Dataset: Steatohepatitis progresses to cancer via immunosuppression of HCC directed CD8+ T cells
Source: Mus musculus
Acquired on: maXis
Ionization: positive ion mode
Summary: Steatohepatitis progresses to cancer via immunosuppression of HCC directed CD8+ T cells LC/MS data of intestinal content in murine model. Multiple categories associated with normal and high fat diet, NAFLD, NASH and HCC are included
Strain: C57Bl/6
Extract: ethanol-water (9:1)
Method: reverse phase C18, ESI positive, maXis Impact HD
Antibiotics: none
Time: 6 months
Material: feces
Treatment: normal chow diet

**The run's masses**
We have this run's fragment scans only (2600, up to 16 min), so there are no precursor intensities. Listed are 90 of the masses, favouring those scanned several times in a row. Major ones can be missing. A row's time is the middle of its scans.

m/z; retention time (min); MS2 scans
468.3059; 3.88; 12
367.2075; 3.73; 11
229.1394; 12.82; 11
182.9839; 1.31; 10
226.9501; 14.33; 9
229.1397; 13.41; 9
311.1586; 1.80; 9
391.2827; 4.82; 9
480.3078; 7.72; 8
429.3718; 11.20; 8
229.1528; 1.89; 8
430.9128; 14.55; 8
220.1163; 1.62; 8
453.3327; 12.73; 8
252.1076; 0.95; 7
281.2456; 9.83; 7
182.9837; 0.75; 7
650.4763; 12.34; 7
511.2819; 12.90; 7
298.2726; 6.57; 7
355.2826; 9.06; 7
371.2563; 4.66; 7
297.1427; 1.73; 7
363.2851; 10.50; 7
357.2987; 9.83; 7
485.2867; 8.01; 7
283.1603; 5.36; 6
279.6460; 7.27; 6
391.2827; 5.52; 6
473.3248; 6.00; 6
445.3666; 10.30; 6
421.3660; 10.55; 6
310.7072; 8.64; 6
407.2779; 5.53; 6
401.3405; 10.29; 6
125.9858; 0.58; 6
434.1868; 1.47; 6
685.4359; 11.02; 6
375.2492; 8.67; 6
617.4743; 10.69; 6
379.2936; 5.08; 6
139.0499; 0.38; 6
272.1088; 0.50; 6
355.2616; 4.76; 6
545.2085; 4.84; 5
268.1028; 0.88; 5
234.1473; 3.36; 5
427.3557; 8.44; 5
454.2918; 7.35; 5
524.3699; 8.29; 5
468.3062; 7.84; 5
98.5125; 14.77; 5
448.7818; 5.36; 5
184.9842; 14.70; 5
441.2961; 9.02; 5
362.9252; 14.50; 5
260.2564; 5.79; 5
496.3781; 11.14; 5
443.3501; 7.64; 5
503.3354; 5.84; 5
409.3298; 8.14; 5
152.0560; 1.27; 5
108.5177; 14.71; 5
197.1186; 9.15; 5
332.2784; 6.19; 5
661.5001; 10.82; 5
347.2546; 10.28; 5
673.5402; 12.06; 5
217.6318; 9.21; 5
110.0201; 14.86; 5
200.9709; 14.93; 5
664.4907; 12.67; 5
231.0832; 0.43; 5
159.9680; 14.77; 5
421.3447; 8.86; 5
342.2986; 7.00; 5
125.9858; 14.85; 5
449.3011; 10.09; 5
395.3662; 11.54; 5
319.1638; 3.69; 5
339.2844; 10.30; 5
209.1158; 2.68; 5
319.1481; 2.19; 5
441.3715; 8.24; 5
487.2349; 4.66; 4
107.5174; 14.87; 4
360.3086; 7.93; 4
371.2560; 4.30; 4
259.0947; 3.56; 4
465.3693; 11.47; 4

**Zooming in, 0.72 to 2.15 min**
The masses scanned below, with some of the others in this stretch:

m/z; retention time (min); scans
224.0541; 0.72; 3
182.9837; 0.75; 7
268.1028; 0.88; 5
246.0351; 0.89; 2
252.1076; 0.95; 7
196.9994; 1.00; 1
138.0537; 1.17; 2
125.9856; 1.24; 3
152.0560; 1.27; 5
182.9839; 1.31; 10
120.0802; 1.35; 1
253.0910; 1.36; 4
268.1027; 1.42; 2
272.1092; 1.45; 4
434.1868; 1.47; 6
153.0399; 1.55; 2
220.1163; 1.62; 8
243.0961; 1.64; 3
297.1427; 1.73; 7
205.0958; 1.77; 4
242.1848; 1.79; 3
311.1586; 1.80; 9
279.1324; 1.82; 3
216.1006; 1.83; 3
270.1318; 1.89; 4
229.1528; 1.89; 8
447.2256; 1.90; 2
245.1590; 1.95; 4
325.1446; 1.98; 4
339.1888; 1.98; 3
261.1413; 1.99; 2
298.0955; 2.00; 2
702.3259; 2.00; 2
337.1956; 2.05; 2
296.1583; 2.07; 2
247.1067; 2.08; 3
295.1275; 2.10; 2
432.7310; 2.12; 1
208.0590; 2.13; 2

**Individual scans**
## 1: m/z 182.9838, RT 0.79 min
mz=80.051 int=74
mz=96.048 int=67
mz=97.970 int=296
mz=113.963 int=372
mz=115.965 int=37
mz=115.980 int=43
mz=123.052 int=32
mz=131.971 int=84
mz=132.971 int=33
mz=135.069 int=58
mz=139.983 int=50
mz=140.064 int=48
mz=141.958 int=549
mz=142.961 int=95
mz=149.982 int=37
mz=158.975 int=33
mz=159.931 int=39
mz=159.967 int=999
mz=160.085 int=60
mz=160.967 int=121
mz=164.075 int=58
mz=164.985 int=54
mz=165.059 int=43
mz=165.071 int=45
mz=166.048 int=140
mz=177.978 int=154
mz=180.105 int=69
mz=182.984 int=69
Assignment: Reads as inorganic or metal-containing ion.

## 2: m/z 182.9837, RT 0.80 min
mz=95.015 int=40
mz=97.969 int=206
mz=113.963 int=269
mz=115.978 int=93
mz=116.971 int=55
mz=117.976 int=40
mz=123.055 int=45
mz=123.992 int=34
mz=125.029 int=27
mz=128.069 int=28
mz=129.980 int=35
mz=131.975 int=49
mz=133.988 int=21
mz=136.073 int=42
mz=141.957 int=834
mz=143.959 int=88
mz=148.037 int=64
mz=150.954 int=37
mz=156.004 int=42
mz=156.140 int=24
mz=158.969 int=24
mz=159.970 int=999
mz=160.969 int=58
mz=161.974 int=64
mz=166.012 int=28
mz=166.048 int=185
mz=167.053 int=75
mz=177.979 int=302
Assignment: Reads as inorganic or metal-containing ion.

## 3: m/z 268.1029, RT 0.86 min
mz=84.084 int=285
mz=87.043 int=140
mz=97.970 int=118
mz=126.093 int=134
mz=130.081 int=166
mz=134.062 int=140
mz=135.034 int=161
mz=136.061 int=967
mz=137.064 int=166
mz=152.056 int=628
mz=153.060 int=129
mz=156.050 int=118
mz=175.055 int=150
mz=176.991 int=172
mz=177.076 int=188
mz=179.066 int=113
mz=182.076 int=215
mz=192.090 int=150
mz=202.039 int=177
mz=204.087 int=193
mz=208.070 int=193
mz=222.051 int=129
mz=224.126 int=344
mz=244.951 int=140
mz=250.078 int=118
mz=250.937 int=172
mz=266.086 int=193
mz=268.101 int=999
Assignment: Best ion formula, uncertain: C10H14N5O4+.

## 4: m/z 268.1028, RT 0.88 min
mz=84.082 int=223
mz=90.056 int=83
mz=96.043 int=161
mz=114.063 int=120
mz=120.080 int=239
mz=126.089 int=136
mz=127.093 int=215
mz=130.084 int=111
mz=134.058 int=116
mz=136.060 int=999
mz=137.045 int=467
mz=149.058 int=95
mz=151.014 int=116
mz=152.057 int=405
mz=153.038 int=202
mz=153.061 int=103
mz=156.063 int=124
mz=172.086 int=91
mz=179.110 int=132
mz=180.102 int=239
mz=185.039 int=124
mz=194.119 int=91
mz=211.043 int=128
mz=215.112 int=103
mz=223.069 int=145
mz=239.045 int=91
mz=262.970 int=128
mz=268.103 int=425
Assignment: Best ion formula, uncertain: C10H14N5O4+.
Structure candidates for C10H13N5O4 [M+H]+, most likely first: Adenosine, Nc1ncnc2c1ncn2C1OC(CO)C(O)C1O 0.22; something else 0.78
Assigned peaks: 120.080: C8H10N+ (C2H4N4O4 lost); 137.045: C5H5N4O+ (C5H9NO3 lost); 152.057: C5H6N5O+ (C5H8O3 lost); 268.103: precursor

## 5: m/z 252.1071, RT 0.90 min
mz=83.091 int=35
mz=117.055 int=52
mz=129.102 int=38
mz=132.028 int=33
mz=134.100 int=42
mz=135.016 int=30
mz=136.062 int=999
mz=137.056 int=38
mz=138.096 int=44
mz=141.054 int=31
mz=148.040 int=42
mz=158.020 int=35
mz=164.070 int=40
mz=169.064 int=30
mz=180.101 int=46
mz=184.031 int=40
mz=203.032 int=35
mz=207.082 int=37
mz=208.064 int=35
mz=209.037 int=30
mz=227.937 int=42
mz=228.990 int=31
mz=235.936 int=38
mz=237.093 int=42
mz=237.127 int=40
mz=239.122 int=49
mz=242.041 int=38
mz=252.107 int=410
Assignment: C10H14N5O3+; most likely C10H13N5O3 as [M+H]+. No structure assigned. A better scan would help confirm this.
Structure candidates for C10H13N5O3 [M+H]+, most likely first: cordycepin, Nc1ncnc2c1ncn2C1OC(CO)CC1O 0.09; 5'-deoxyadenosine, CC1OC(n2cnc3c(N)ncnc32)C(O)C1O 0.04; Oxetanocin A, Nc1ncnc2c1ncn2C1OC(CO)C1CO 0.03; something else 0.84
Assigned peaks: 117.055: C5H9O3+ (C5H5N5 lost); 136.062: C5H6N5+ (C5H8O3 lost); 148.040: C8H6NO2+ (C2H8N4O lost); 252.107: precursor

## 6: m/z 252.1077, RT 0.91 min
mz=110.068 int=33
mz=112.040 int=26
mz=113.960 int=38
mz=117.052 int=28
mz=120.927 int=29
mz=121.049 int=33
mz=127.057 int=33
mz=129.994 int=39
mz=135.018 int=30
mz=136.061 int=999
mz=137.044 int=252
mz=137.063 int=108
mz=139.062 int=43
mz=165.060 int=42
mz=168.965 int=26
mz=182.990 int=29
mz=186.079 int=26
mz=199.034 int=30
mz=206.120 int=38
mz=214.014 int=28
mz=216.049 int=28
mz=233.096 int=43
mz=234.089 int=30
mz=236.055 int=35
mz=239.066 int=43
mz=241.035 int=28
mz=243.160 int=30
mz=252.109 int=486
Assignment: C10H14N5O3+; most likely C10H13N5O3 as [M+H]+. No structure assigned. A better scan would help confirm this.
Structure candidates for C10H13N5O3 [M+H]+, most likely first: cordycepin, Nc1ncnc2c1ncn2C1OC(CO)CC1O 0.17; Oxetanocin A, Nc1ncnc2c1ncn2C1OC(CO)C1CO 0.04; something else 0.79
Assigned peaks: 136.061: C5H6N5+ (C5H8O3 lost); 137.044: C5H5N4O+ (C5H9NO2 lost); 252.109: precursor

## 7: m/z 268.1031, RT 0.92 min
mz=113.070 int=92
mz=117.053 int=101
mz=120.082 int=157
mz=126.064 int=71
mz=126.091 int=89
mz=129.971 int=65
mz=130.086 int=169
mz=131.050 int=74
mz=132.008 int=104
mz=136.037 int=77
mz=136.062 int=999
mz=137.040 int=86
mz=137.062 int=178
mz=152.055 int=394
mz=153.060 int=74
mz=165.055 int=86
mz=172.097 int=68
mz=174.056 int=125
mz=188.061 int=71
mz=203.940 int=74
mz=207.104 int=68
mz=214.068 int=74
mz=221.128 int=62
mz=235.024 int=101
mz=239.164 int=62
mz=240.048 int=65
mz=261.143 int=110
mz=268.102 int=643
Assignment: C10H14N5O4+; most likely C10H13N5O4 as [M+H]+. No structure assigned.
Structure candidates for C10H13N5O4 [M+H]+, most likely first: Adenosine, Nc1ncnc2c1ncn2C1OC(CO)C(O)C1O 0.10; 2-(hydroxymethyl)-5-(2-imino-1H-purin-9-yl)oxolane-3,4-diol, N=c1nc2c(c[nH]1)ncn2C1OC(CO)C(O)C1O 0.04; Nc1nncc2c1ncn2C1OC(CO)C(O)C1O 0.03; something else 0.83
Assigned peaks: 113.070: C5H9N2O+ (C5H5N3O3 lost); 126.091: C7H12NO+ (C3H2N4O3 lost); 130.086: C6H12NO2+ (C4H2N4O2 lost); 136.062: C5H6N5+ (C5H8O4 lost); 152.055: C5H6N5O+ (C5H8O3 lost); 172.097: C8H14NO3+ (C2N4O lost); 268.102: precursor

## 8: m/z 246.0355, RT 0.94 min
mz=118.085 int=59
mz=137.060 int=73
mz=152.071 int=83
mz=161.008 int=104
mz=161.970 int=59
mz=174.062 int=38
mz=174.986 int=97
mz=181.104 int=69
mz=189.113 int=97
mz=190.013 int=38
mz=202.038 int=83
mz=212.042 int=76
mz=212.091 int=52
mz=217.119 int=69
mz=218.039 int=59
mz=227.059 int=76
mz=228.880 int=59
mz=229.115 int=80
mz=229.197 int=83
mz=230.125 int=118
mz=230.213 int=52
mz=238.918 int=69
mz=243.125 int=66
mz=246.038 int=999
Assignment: Ion formula C10H9NNaO5+; adduct and structure open. Another ion of the same compound would help confirm this.

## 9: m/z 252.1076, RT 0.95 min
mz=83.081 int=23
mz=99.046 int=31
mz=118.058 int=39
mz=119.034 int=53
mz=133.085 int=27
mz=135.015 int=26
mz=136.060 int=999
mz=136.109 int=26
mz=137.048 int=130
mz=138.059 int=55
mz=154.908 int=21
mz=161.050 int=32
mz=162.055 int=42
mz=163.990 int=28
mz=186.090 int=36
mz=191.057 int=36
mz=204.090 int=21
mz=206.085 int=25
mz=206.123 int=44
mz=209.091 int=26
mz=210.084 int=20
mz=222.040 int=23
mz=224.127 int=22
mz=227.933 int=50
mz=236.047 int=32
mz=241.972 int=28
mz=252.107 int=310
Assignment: C10H14N5O3+; most likely C10H13N5O3 as [M+H]+. No structure assigned. A better scan would help confirm this.
Structure candidates for C10H13N5O3 [M+H]+, most likely first: cordycepin, Nc1ncnc2c1ncn2C1OC(CO)CC1O 0.17; Oxetanocin A, Nc1ncnc2c1ncn2C1OC(CO)C1CO 0.04; something else 0.79
Assigned peaks: 119.034: C5H3N4+ (C5H11NO3 lost); 136.060: C5H6N5+ (C5H8O3 lost); 252.107: precursor

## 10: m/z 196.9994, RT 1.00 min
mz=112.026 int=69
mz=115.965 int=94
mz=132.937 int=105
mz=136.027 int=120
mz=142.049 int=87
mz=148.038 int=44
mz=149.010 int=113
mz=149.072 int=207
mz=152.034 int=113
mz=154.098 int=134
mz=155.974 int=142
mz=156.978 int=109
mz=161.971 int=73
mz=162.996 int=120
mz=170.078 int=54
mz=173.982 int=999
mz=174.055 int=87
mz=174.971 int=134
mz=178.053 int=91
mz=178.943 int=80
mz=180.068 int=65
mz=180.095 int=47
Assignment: Reads as inorganic or metal-containing ion. A better scan would help confirm this.

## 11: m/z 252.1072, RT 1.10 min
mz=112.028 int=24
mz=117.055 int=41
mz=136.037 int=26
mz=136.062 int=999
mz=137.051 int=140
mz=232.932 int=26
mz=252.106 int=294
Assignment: Tentatively Deoxyadenosine, Nc1ncnc2c1ncn2C1CC(O)C(CO)O1 (C10H13N5O3, [M+H]+).
Structure candidates for C10H13N5O3 [M+H]+, most likely first: Deoxyadenosine, Nc1ncnc2c1ncn2C1CC(O)C(CO)O1 0.56; 5'-deoxyadenosine, CC1OC(n2cnc3c(N)ncnc32)C(O)C1O 0.04; cordycepin, Nc1ncnc2c1ncn2C1OC(CO)CC1O 0.04; something else 0.36
Assigned peaks: 117.055: C5H9O3+ (C5H5N5 lost); 136.062: C5H6N5+ (C5H8O3 lost); 252.106: precursor

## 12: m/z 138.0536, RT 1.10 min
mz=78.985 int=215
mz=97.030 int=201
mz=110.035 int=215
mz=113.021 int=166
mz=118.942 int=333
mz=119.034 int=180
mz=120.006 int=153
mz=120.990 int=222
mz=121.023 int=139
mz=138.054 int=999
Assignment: Best ion formula, uncertain: C7H8NO2+. A better scan would help confirm this.

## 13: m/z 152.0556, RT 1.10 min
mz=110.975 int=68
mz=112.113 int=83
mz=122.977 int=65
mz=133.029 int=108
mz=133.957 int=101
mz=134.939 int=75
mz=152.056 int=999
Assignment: Best ion formula, uncertain: C5H6N5O+. A better scan would help confirm this.

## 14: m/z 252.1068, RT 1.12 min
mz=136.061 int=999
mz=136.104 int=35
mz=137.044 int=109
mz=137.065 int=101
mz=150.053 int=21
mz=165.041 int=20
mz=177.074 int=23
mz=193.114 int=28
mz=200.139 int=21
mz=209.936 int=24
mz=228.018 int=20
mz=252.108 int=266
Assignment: C10H14N5O3+; most likely C10H13N5O3 as [M+H]+. No structure assigned. Class: Imidazopyrimidines. A better scan would help confirm this.
Structure candidates for C10H13N5O3 [M+H]+, most likely first: cordycepin, Nc1ncnc2c1ncn2C1OC(CO)CC1O 0.22; 5'-deoxyadenosine, CC1OC(n2cnc3c(N)ncnc32)C(O)C1O 0.04; Oxetanocin A, Nc1ncnc2c1ncn2C1OC(CO)C1CO 0.03; something else 0.71
Assigned peaks: 136.061: C5H6N5+ (C5H8O3 lost); 137.044: C5H5N4O+ (C5H9NO2 lost); 252.108: precursor

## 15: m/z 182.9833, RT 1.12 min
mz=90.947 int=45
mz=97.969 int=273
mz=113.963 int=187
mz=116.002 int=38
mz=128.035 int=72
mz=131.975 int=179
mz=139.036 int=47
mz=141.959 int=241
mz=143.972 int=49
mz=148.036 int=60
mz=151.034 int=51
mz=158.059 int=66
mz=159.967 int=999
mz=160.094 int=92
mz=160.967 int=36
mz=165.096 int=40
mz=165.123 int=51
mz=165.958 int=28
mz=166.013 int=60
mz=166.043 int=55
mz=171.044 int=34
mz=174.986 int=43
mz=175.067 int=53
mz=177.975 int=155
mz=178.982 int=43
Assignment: Reads as inorganic or metal-containing ion.

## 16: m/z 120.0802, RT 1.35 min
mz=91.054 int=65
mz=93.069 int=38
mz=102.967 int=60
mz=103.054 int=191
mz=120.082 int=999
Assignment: Ion formula C8H10N+; adduct and structure open.
Assigned peaks: 91.054: C7H7+ (CH3N lost); 93.069: C7H9+ (HCN lost); 103.054: C8H7+ (NH3 lost); 120.082: precursor

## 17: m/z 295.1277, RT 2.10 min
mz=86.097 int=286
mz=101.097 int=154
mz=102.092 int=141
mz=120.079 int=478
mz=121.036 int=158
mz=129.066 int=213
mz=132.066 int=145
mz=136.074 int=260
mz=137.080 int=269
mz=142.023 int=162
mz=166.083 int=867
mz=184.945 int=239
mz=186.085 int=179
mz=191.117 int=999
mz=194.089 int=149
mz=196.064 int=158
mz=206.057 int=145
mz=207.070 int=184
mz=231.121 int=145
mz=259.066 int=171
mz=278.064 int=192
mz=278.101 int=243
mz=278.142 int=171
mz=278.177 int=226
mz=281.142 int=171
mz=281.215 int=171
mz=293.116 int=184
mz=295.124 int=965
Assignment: Precursor loses NH3 to 278.101. Candidate ion formulas, none certain: C14H19N2O5+ 0.83. Top candidate: [M+H]+ of C14H18N2O5. Under C14H19N2O5+: fragments: 278.101 C14H16NO5+, 191.117 C11H15N2O+, 137.080 C5H13O4+, 136.074 C8H10NO+, 132.066 C5H10NO3+, 129.066 C5H9N2O2+, 120.079 C8H10N+, 102.092 C5H12NO+, 101.097 C6H13O+, 86.097 C5H12N+. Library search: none.

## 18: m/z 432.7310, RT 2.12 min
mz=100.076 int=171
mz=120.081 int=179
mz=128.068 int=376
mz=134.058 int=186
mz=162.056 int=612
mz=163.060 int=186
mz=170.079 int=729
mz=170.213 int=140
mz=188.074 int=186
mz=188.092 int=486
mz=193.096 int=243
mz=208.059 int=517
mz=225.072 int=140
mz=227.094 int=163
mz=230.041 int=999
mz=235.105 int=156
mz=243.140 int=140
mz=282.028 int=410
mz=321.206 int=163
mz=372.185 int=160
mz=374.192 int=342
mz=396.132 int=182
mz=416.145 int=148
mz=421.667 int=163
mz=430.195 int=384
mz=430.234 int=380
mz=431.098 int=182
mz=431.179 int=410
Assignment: Low-mass fragments fit 120.081 C8H10N+, 100.076 C5H10NO+. Commonly read as 120.081 (phenylalanine immonium), though other structures fit. No confident formula. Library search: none.

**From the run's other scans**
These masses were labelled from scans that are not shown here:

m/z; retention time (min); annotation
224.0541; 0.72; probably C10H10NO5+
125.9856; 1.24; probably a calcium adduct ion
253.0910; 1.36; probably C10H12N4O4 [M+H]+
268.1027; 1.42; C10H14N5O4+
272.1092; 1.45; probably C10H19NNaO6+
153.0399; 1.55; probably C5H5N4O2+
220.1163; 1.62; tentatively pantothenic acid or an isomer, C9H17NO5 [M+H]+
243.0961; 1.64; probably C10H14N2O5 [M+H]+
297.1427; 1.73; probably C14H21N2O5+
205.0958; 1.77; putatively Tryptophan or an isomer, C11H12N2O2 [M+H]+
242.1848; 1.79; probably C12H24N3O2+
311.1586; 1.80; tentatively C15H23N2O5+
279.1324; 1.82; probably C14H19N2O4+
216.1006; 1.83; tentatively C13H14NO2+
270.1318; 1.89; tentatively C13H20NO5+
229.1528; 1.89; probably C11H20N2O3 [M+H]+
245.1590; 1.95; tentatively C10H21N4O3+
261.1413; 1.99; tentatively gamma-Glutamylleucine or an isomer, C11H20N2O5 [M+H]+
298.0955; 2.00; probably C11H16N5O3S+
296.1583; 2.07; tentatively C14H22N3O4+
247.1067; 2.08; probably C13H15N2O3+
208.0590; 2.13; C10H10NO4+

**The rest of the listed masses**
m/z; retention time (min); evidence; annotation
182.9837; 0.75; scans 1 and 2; probably an inorganic or metal-containing ion
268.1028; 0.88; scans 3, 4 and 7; probably C10H13N5O4 [M+H]+
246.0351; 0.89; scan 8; probably C10H9NNaO5+
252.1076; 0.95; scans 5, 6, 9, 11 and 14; tentatively Deoxyadenosine, C10H13N5O3 [M+H]+
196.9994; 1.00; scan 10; probably an inorganic or metal-containing ion
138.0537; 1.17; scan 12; tentatively C7H8NO2+
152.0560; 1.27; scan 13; tentatively C5H6N5O+
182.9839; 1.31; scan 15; probably an inorganic or metal-containing ion
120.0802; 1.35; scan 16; C8H10N+
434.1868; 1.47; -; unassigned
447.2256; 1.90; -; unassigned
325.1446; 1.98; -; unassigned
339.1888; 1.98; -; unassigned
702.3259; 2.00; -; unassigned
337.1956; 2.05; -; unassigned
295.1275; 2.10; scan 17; unassigned
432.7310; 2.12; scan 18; unassigned